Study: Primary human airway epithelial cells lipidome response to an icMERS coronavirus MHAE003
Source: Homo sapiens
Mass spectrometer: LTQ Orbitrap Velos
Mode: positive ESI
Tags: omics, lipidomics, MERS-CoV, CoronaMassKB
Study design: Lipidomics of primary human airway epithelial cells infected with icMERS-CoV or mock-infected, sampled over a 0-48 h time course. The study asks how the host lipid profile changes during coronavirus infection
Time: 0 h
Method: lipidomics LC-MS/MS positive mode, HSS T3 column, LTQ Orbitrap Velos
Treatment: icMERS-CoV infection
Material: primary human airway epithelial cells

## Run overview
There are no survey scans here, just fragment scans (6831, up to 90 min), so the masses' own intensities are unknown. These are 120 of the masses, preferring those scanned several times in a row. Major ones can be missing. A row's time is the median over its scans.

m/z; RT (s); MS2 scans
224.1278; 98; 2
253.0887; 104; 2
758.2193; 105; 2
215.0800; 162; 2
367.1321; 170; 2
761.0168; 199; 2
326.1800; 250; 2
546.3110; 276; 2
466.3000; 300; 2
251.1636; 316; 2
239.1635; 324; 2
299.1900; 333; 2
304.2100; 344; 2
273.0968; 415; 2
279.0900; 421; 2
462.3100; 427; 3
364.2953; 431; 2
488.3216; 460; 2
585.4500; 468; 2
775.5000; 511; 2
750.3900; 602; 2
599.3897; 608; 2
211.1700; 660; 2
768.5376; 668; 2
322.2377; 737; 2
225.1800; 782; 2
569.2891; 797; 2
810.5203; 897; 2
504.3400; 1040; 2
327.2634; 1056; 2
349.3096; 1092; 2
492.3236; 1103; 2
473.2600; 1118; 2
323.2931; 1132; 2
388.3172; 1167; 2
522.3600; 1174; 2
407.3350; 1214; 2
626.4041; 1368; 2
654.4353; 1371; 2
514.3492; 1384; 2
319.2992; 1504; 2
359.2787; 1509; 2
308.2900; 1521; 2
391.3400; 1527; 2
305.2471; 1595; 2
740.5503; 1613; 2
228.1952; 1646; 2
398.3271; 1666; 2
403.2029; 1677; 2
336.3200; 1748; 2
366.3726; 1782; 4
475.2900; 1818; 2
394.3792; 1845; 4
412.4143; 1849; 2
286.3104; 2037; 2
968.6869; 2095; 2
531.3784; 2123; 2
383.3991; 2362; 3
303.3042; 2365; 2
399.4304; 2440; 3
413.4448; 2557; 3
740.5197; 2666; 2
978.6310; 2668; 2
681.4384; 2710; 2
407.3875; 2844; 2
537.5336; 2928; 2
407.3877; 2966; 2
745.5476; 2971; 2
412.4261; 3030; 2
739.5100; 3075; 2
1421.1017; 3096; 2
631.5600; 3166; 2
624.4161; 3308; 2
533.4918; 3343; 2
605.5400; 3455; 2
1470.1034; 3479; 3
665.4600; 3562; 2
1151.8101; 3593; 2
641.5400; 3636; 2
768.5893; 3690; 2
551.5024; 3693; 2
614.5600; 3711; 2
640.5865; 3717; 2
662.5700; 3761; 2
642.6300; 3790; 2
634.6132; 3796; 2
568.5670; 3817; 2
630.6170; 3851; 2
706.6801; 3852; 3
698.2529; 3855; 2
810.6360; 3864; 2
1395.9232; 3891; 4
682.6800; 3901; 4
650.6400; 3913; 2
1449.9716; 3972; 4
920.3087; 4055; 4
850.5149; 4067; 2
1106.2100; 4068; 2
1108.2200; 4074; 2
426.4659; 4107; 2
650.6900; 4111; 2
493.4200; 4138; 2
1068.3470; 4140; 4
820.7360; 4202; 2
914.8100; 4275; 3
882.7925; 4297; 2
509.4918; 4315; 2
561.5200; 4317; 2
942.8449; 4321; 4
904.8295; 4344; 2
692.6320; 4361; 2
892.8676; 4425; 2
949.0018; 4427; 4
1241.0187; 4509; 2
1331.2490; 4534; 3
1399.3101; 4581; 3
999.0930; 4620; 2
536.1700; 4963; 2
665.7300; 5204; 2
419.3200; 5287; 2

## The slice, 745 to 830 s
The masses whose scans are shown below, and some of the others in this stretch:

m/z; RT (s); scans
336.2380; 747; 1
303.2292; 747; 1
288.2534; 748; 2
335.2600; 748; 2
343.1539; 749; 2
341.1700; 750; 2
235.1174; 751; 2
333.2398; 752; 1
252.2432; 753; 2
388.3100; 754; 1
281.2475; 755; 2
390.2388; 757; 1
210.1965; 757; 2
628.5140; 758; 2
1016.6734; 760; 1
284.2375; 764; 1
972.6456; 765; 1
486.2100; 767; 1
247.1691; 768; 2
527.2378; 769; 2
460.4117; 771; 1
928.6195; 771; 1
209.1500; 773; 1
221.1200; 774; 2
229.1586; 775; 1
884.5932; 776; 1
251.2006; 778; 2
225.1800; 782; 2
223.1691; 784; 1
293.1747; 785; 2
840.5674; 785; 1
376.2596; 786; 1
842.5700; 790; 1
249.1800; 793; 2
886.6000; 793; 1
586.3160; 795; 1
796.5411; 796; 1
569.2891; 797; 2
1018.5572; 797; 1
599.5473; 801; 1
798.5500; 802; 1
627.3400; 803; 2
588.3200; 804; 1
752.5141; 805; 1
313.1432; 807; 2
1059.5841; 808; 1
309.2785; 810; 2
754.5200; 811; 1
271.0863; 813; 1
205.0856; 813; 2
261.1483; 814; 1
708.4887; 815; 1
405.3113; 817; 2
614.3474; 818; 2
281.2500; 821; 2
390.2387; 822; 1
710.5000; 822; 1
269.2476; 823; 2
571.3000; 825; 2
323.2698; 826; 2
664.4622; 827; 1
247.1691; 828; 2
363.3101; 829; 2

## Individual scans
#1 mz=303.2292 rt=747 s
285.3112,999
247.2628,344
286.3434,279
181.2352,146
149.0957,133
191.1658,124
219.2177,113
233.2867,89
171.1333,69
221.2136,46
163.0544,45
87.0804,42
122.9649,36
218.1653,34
Ion formula C18H32NaO2+; adduct and structure open. Another ion of the same compound would help confirm this.

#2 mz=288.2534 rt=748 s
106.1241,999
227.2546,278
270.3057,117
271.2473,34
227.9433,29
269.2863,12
Tentative composition C16H34NO3+. Much of the strong signal is not assigned to this ion.

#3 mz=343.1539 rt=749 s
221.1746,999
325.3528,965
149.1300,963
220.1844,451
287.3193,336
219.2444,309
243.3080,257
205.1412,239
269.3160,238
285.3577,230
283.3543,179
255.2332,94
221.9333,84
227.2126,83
Tentative composition C20H23O5+. A better scan would help confirm this. Much of the strong signal is not assigned to this ion.

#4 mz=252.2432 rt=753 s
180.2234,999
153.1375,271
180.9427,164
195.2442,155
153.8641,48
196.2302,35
Tentative composition C15H30N3+. A better scan would help confirm this. Much of the strong signal is not assigned to this ion.

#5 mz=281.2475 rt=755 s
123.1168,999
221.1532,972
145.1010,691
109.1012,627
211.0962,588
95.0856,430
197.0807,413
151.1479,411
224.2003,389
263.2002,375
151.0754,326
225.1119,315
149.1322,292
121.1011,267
Ion formula C18H33O2+; adduct and structure open.
Peaks: 95.0856: C7H11+ loss of C11H22O2; 109.1012: C8H13+ loss of C10H20O2; 121.1011: C9H13+ loss of C9H20O2; 123.1168: C9H15+ loss of C9H18O2; 145.1010: C11H13+; 149.1322: C11H17+ loss of C7H16O2; 151.1479: C11H19+ loss of C7H14O2

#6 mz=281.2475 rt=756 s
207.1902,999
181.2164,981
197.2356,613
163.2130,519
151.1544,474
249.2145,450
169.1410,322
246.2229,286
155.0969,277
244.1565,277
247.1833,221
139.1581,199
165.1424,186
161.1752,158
Ion formula C18H33O2+; adduct and structure open. A better scan would help confirm this. Much of the strong signal is not assigned to this ion.

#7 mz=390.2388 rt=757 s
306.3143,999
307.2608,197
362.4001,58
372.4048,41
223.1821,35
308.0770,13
Tentative composition C21H32N3O4+. A better scan would help confirm this. Much of the strong signal is not assigned to this ion.

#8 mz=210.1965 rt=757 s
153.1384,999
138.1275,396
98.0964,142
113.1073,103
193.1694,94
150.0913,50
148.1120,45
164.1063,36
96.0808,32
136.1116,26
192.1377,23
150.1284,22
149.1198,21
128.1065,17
C12H24N3+; most likely C12H23N3 as [M+H]+. No structure assigned.
Peaks: 98.0964: C6H12N+ loss of C6H12N2; 113.1073: C6H13N2+ loss of C6H11N; 138.1275: C9H16N+ loss of C3H8N2; 153.1384: C9H17N2+ loss of C3H7N; 193.1694: C12H21N2+ loss of NH3

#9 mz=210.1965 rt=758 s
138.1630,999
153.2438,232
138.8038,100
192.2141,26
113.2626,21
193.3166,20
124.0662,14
Ion formula C12H24N3+; adduct and structure open. A better scan would help confirm this. Much of the strong signal is not assigned to this ion.

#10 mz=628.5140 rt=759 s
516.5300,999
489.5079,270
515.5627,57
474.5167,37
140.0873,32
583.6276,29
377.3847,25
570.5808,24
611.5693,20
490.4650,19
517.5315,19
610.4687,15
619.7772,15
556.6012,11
Reads as inorganic or metal-containing ion.

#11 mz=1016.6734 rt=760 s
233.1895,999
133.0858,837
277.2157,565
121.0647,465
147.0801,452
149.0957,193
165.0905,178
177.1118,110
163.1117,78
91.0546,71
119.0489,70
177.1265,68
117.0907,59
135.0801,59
C50H98NO19+; most likely C50H94O19 as [M+NH4]+. No structure assigned.
Chance of each structure for C50H94O19 [M+NH4]+: CC(C)(C)CC(C)(C)c1ccc(OCCOCCOCCOCCOCCOCCOCCOCCOCCOCCOCCOCCOCCOCCOCCOCCOCCOCCO)cc1 30%; CCCCCCCCc1ccc(OCCOCCOCCOCCOCCOCCOCCOCCOCCOCCOCCOCCOCCOCCOCCOCCOCCOCCO)cc1 28%; not listed 42%
Peaks: 91.0546: C7H7+; 117.0907: C6H13O2+; 119.0489: C8H7O+; 121.0647: C8H9O+; 133.0858: C6H13O3+; 135.0801: C9H11O+; 147.0801: C10H11O+; 149.0957: C10H13O+; 163.1117: C11H15O+; 165.0905: C10H13O2+; 177.1118: C8H17O4+; 177.1265: C12H17O+; 233.1895: C16H25O+; 277.2157: C18H29O2+

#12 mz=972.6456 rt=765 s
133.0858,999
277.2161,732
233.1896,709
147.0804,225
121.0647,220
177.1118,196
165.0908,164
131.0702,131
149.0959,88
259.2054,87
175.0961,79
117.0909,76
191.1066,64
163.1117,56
C48H94NO18+; most likely C48H90O18 as [M+NH4]+. No structure assigned.
Chance of each structure for C48H90O18 [M+NH4]+: CC(C)(C)CC(C)(C)c1ccc(OCCOCCOCCOCCOCCOCCOCCOCCOCCOCCOCCOCCOCCOCCOCCOCCOCCO)cc1 20%; CCCCCCCCc1ccc(OCCOCCOCCOCCOCCOCCOCCOCCOCCOCCOCCOCCOCCOCCOCCOCCOCCO)cc1 18%; not listed 62%
Peaks: 117.0909: C6H13O2+; 121.0647: C8H9O+; 131.0702: C6H11O3+; 133.0858: C6H13O3+; 147.0804: C10H11O+; 149.0959: C10H13O+; 163.1117: C11H15O+; 165.0908: C10H13O2+; 175.0961: C8H15O4+; 177.1118: C8H17O4+; 191.1066: C12H15O2+; 233.1896: C16H25O+; 259.2054: C18H27O+; 277.2161: C18H29O2+

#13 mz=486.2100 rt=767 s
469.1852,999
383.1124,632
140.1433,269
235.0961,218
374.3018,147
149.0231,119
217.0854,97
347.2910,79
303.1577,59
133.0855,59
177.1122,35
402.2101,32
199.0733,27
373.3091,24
Tentative composition C26H32NO8+.
Peaks: 133.0855: C6H13O3+; 149.0231: C8H5O3+; 217.0854: C13H13O3+; 235.0961: C13H15O4+; 303.1577: C18H23O4+ loss of C8H9NO4; 383.1124: C21H19O7+ loss of C5H13NO; 469.1852: C26H29O8+ loss of NH3

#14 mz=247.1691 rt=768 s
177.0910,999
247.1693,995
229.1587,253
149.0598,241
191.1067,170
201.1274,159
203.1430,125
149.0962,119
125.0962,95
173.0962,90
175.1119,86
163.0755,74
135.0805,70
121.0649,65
Ion formula C16H23O2+; adduct and structure open.
Peaks: 121.0649: C8H9O+ loss of C8H14O; 125.0962: C8H13O+ loss of C8H10O; 135.0805: C9H11O+ loss of C7H12O; 149.0598: C9H9O2+ loss of C7H14; 149.0962: C10H13O+ loss of C6H10O; 163.0755: C10H11O2+ loss of C6H12; 173.0962: C12H13O+ loss of C4H10O; 175.1119: C12H15O+ loss of C4H8O; 177.0910: C11H13O2+ loss of C5H10; 191.1067: C12H15O2+ loss of C4H8; 201.1274: C14H17O+ loss of C2H6O; 203.1430: C14H19O+ loss of C2H4O; 229.1587: C16H21O+ loss of H2O; 247.1693: C16H23O2+ (precursor)

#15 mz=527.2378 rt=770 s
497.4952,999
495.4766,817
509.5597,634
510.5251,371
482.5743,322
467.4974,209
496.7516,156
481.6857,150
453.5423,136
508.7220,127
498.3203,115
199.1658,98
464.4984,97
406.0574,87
Tentative composition C28H35N2O8+. Another ion of the same compound would help confirm this. Much of the strong signal is not assigned to this ion.

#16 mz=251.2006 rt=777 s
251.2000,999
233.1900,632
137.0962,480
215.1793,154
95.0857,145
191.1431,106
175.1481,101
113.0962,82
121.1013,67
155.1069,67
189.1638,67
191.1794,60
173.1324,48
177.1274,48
Ion formula C16H27O2+; adduct and structure open.
Peaks: 95.0857: C7H11+ loss of C9H16O2; 113.0962: C7H13O+ loss of C9H14O; 121.1013: C9H13+ loss of C7H14O2; 137.0962: C9H13O+ loss of C7H14O; 155.1069: C9H15O2+ loss of C7H12; 173.1324: C13H17+; 175.1481: C13H19+ loss of C3H8O2; 177.1274: C12H17O+ loss of C4H10O; 189.1638: C14H21+ loss of C2H6O2; 191.1431: C13H19O+ loss of C3H8O; 191.1794: C14H23+ loss of C2H4O2; 215.1793: C16H23+ loss of 2 H2O; 233.1900: C16H25O+ loss of H2O; 251.2000: C16H27O2+ (precursor)

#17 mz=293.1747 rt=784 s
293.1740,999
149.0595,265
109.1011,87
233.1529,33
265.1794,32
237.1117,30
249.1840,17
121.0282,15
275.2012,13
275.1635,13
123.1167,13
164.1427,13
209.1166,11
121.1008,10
Ion formula C17H25O4+; adduct and structure open.
Peaks: 109.1011: C8H13+ loss of C9H12O4; 121.0282: C7H5O2+ loss of C10H20O2; 123.1167: C9H15+ loss of C8H10O4; 149.0595: C9H9O2+ loss of C8H16O2; 209.1166: C12H17O3+ loss of C5H8O; 233.1529: C15H21O2+ loss of C2H4O2; 237.1117: C13H17O4+ loss of C4H8; 249.1840: C16H25O2+ loss of CO2; 265.1794: C16H25O3+ loss of CO; 275.1635: C17H23O3+ loss of H2O; 293.1740: C17H25O4+ (precursor)

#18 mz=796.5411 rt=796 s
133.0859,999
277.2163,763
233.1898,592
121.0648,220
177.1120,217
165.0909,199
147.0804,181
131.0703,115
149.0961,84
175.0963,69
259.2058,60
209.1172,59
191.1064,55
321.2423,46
C40H78NO14+; most likely C40H74O14 as [M+NH4]+. No structure assigned.
Chance of each structure for C40H74O14 [M+NH4]+: Triton X-100.13, CC(C)(C)CC(C)(C)c1ccc(OCCOCCOCCOCCOCCOCCOCCOCCOCCOCCOCCOCCOCCO)cc1 46%; CCCCCCCCc1ccc(OCCOCCOCCOCCOCCOCCOCCOCCOCCOCCOCCOCCOCCO)cc1 13%; not listed 41%
Peaks: 121.0648: C8H9O+; 131.0703: C6H11O3+; 133.0859: C6H13O3+; 147.0804: C10H11O+; 149.0961: C10H13O+; 165.0909: C10H13O2+; 175.0963: C8H15O4+; 177.1120: C8H17O4+; 191.1064: C12H15O2+; 209.1172: C12H17O3+; 233.1898: C16H25O+; 259.2058: C18H27O+; 277.2163: C18H29O2+; 321.2423: C20H33O3+

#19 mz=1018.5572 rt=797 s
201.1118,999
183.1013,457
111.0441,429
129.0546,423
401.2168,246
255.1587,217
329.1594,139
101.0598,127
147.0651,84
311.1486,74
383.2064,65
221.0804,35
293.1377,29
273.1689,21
C50H84NO20+; most likely C50H80O20 as [M+NH4]+. No structure assigned.
Chance of each structure for C50H80O20 [M+NH4]+: O=C1CCCCC(=O)OCCCCOC(=O)CCCCC(=O)OCCCCOC(=O)CCCCC(=O)OCCCCOC(=O)CCCCC(=O)OCCCCOC(=O)CCCCC(=O)OCCCCO1 25%; not listed 75%
Peaks: 101.0598: C5H9O2+; 111.0441: C6H7O2+; 129.0546: C6H9O3+; 147.0651: C6H11O4+; 183.1013: C10H15O3+; 201.1118: C10H17O4+; 255.1587: C14H23O4+; 311.1486: C16H23O6+; 329.1594: C16H25O7+; 383.2064: C20H31O7+; 401.2168: C20H33O8+

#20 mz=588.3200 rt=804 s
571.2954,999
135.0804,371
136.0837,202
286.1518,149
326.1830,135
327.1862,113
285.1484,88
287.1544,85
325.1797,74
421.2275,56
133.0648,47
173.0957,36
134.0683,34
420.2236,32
Losses from the precursor: NH3 to 571.2954. Small ions: 135.0804 C9H11O+. Formula: undetermined. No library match.

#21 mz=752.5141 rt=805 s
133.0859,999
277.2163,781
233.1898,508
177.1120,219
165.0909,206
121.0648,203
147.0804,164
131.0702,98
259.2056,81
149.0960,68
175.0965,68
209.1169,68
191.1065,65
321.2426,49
[M+NH4]+ of C38H70O13; a weak lead is CC(C)(C)CC(C)(C)c1ccc(OCCOCCOCCOCCOCCOCCOCCOCCOCCOCCOCCOCCO)cc1 or something close to it.
Chance of each structure for C38H70O13 [M+NH4]+: CC(C)(C)CC(C)(C)c1ccc(OCCOCCOCCOCCOCCOCCOCCOCCOCCOCCOCCOCCO)cc1 42%; CCCCCCCCc1ccc(OCCOCCOCCOCCOCCOCCOCCOCCOCCOCCOCCOCCO)cc1 17%; not listed 41%
Peaks: 121.0648: C8H9O+; 131.0702: C6H11O3+; 133.0859: C6H13O3+; 147.0804: C10H11O+; 149.0960: C10H13O+; 165.0909: C10H13O2+; 175.0965: C8H15O4+; 177.1120: C8H17O4+; 191.1065: C12H15O2+; 209.1169: C12H17O3+; 233.1898: C16H25O+; 259.2056: C18H27O+; 277.2163: C18H29O2+; 321.2426: C20H33O3+

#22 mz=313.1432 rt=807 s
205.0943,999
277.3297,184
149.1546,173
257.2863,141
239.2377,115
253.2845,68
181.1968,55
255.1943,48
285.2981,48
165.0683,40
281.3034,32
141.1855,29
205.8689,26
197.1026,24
Ion formula C19H21O4+; adduct and structure open. A better scan would help confirm this. Much of the strong signal is not assigned to this ion.

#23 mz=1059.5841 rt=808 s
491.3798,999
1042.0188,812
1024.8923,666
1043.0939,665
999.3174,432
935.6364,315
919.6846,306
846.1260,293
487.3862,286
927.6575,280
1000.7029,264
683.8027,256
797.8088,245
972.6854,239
Tentative composition C52H87N2O20+. Another ion of the same compound would help confirm this. Much of the strong signal is not assigned to this ion.

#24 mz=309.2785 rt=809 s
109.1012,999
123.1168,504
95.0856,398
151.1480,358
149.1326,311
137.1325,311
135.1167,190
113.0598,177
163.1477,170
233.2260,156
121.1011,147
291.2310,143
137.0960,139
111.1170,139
Ion formula C20H37O2+; adduct and structure open.
Peaks: 95.0856: C7H11+; 109.1012: C8H13+; 111.1170: C8H15+ loss of C12H22O2; 113.0598: C6H9O2+ loss of C14H28; 121.1011: C9H13+ loss of C11H24O2; 123.1168: C9H15+ loss of C11H22O2; 135.1167: C10H15+ loss of C10H22O2; 137.0960: C9H13O+ loss of C11H24O; 137.1325: C10H17+ loss of C10H20O2; 149.1326: C11H17+ loss of C9H20O2; 151.1480: C11H19+ loss of C9H18O2; 163.1477: C12H19+ loss of C8H18O2; 233.2260: C17H29+ loss of C3H8O2

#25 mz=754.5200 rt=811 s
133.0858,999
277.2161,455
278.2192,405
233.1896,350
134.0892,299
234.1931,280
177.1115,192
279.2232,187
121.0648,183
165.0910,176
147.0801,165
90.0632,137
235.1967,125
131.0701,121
Small ions: 133.0858 C6H13O3+, 131.0701 C6H11O3+, 121.0648 C8H9O+. Often a marker: 133.0858 (polyethylene glycol unit); isomers are possible. Formula: undetermined. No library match.

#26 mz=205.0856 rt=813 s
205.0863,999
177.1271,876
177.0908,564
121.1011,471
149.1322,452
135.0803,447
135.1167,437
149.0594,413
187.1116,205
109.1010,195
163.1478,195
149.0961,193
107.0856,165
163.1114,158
Ion formula C12H13O3+; adduct and structure open.

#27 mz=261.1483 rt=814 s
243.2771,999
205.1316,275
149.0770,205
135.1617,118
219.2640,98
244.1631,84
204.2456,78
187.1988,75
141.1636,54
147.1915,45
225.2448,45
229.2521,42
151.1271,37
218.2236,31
Tentative composition C16H21O3+. Another ion of the same compound would help confirm this. Much of the strong signal is not assigned to this ion.

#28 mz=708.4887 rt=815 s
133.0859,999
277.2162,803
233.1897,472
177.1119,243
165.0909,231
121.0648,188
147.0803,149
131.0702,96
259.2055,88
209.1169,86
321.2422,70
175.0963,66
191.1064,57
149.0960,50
C36H70NO12+; most likely C36H66O12 as [M+NH4]+. No structure assigned.
Chance of each structure for C36H66O12 [M+NH4]+: Octoxynol-11, CC(C)(C)CC(C)(C)c1ccc(OCCOCCOCCOCCOCCOCCOCCOCCOCCOCCOCCO)cc1 44%; CCCCCCCCc1ccc(OCCOCCOCCOCCOCCOCCOCCOCCOCCOCCOCCO)cc1 20%; not listed 36%
Peaks: 121.0648: C8H9O+; 131.0702: C6H11O3+; 133.0859: C6H13O3+; 147.0803: C10H11O+; 149.0960: C10H13O+; 165.0909: C10H13O2+; 175.0963: C8H15O4+; 177.1119: C8H17O4+; 191.1064: C12H15O2+; 209.1169: C12H17O3+; 233.1897: C16H25O+; 259.2055: C18H27O+; 277.2162: C18H29O2+; 321.2422: C20H33O3+

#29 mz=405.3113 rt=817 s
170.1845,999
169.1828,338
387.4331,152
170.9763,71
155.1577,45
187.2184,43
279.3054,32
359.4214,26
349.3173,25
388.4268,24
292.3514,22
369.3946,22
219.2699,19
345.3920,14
Tentative composition C24H41N2O3+. A better scan would help confirm this. Much of the strong signal is not assigned to this ion.

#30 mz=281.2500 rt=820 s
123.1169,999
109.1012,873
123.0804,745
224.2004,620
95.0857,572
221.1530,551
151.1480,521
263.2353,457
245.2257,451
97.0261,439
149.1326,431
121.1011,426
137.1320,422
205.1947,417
Formula: undetermined. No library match.

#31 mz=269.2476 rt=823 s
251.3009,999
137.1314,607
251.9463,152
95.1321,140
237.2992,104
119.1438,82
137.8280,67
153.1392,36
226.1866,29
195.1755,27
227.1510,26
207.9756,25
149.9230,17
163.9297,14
Ion formula C17H33O2+; adduct and structure open. A better scan would help confirm this. Much of the strong signal is not assigned to this ion.

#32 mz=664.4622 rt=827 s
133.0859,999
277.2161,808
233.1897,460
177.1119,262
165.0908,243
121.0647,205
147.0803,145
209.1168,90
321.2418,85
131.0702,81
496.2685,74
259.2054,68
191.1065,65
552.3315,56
C34H66NO11+; most likely C34H62O11 as [M+NH4]+. No structure assigned. Class: Benzene and substituted derivatives.
Chance of each structure for C34H62O11 [M+NH4]+: Oxtoxynol-10, CC(C)(C)CC(C)(C)c1ccc(OCCOCCOCCOCCOCCOCCOCCOCCOCCOCCO)cc1 47%; CCCCCCCCc1ccc(OCCOCCOCCOCCOCCOCCOCCOCCOCCOCCO)cc1 9%; CCCCCC(C)(C)c1ccc(OCCOCCOCCOCCOCCOCCOCCOCCOCCOCCO)cc1 3%; not listed 41%
Peaks: 121.0647: C8H9O+; 131.0702: C6H11O3+; 133.0859: C6H13O3+; 147.0803: C10H11O+; 165.0908: C10H13O2+; 177.1119: C8H17O4+; 191.1065: C12H15O2+; 209.1168: C12H17O3+; 233.1897: C16H25O+; 259.2054: C18H27O+; 277.2161: C18H29O2+; 321.2418: C20H33O3+

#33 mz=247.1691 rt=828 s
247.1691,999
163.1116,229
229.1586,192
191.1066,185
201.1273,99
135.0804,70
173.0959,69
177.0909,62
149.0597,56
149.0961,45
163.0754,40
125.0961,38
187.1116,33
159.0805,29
C16H23O2+; most likely C16H22O2 as [M+H]+. No structure assigned.
Peaks: 125.0961: C8H13O+ loss of C8H10O; 135.0804: C9H11O+ loss of C7H12O; 149.0597: C9H9O2+ loss of C7H14; 149.0961: C10H13O+ loss of C6H10O; 159.0805: C11H11O+ loss of C5H12O; 163.0754: C10H11O2+ loss of C6H12; 163.1116: C11H15O+ loss of C5H8O; 173.0959: C12H13O+ loss of C4H10O; 177.0909: C11H13O2+ loss of C5H10; 187.1116: C13H15O+ loss of C3H8O; 191.1066: C12H15O2+ loss of C4H8; 201.1273: C14H17O+ loss of C2H6O; 229.1586: C16H21O+ loss of H2O; 247.1691: C16H23O2+ (precursor)

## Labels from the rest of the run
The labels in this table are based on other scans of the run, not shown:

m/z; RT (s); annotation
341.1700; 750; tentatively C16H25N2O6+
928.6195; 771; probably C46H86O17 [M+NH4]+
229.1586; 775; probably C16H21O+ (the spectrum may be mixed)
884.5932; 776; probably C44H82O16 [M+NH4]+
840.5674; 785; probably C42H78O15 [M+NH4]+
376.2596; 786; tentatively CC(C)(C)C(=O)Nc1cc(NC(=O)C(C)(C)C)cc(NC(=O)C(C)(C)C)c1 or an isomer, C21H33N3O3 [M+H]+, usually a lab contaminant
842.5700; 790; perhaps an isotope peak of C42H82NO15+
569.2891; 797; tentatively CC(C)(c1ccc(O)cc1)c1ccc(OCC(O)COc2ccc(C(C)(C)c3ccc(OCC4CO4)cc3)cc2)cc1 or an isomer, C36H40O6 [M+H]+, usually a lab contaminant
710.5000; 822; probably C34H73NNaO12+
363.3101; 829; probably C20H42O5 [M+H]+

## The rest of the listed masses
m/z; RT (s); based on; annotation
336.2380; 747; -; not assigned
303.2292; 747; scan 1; probably C18H32NaO2+
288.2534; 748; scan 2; tentatively C16H34NO3+ (the spectrum may be mixed)
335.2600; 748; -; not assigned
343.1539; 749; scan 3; tentatively C20H23O5+ (the spectrum may be mixed)
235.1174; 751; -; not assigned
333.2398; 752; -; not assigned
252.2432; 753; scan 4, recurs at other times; tentatively C15H30N3+ (the spectrum may be mixed) (perhaps background, or a peak's tail)
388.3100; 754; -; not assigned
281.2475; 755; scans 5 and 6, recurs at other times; C18H33O2+ (perhaps background, or a peak's tail)
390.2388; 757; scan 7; tentatively C21H32N3O4+ (the spectrum may be mixed)
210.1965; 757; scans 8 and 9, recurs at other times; probably C12H23N3 [M+H]+ (perhaps background, or a peak's tail)
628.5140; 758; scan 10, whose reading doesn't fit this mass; not assigned
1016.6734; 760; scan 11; probably C50H94O19 [M+NH4]+
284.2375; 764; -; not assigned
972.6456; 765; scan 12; probably C48H90O18 [M+NH4]+
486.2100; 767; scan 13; tentatively C26H32NO8+
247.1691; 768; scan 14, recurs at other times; C16H23O2+ (perhaps background, or a peak's tail)
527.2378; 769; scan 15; tentatively C28H35N2O8+ (the spectrum may be mixed)
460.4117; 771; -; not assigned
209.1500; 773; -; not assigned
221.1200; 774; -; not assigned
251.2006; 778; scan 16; C16H27O2+
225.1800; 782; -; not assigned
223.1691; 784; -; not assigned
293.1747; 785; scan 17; C17H25O4+
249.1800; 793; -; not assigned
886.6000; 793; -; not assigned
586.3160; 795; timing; probably [M+NH4]+ of the molecule that gives 569.2891 (C36H40O6), usually a lab contaminant
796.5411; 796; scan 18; probably C40H74O14 [M+NH4]+
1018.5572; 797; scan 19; probably C50H80O20 [M+NH4]+
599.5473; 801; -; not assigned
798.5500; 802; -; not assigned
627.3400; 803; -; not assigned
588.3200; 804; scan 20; not assigned
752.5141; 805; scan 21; tentatively CC(C)(C)CC(C)(C)c1ccc(OCCOCCOCCOCCOCCOCCOCCOCCOCCOCCOCCOCCO)cc1 or an isomer, C38H70O13 [M+NH4]+, usually a lab contaminant
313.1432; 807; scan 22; probably C19H21O4+ (the spectrum may be mixed)
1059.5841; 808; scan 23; tentatively C52H87N2O20+ (the spectrum may be mixed)
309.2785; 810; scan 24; C20H37O2+
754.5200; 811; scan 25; not assigned
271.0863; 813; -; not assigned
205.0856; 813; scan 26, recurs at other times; probably C12H13O3+ (perhaps background, or a peak's tail)
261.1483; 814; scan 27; tentatively C16H21O3+ (the spectrum may be mixed)
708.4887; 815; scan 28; probably C36H66O12 [M+NH4]+
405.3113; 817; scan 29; tentatively C24H41N2O3+ (the spectrum may be mixed)
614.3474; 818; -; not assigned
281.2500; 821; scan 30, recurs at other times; not assigned (perhaps background, or a peak's tail)
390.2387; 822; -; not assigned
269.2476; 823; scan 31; probably C17H33O2+ (the spectrum may be mixed)
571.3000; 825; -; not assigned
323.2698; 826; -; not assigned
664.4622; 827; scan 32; probably C34H62O11 [M+NH4]+
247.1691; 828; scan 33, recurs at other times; probably C16H22O2 [M+H]+ (perhaps background, or a peak's tail)

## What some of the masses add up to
- At 797 s, 2 masses probably come from one molecule, tentatively CC(C)(c1ccc(O)cc1)c1ccc(OCC(O)COc2ccc(C(C)(C)c3ccc(OCC4CO4)cc3)cc2)cc1 or an isomer (C36H40O6), usually a lab contaminant: 569.2891 [M+H]+ and 586.3160 [M+NH4]+.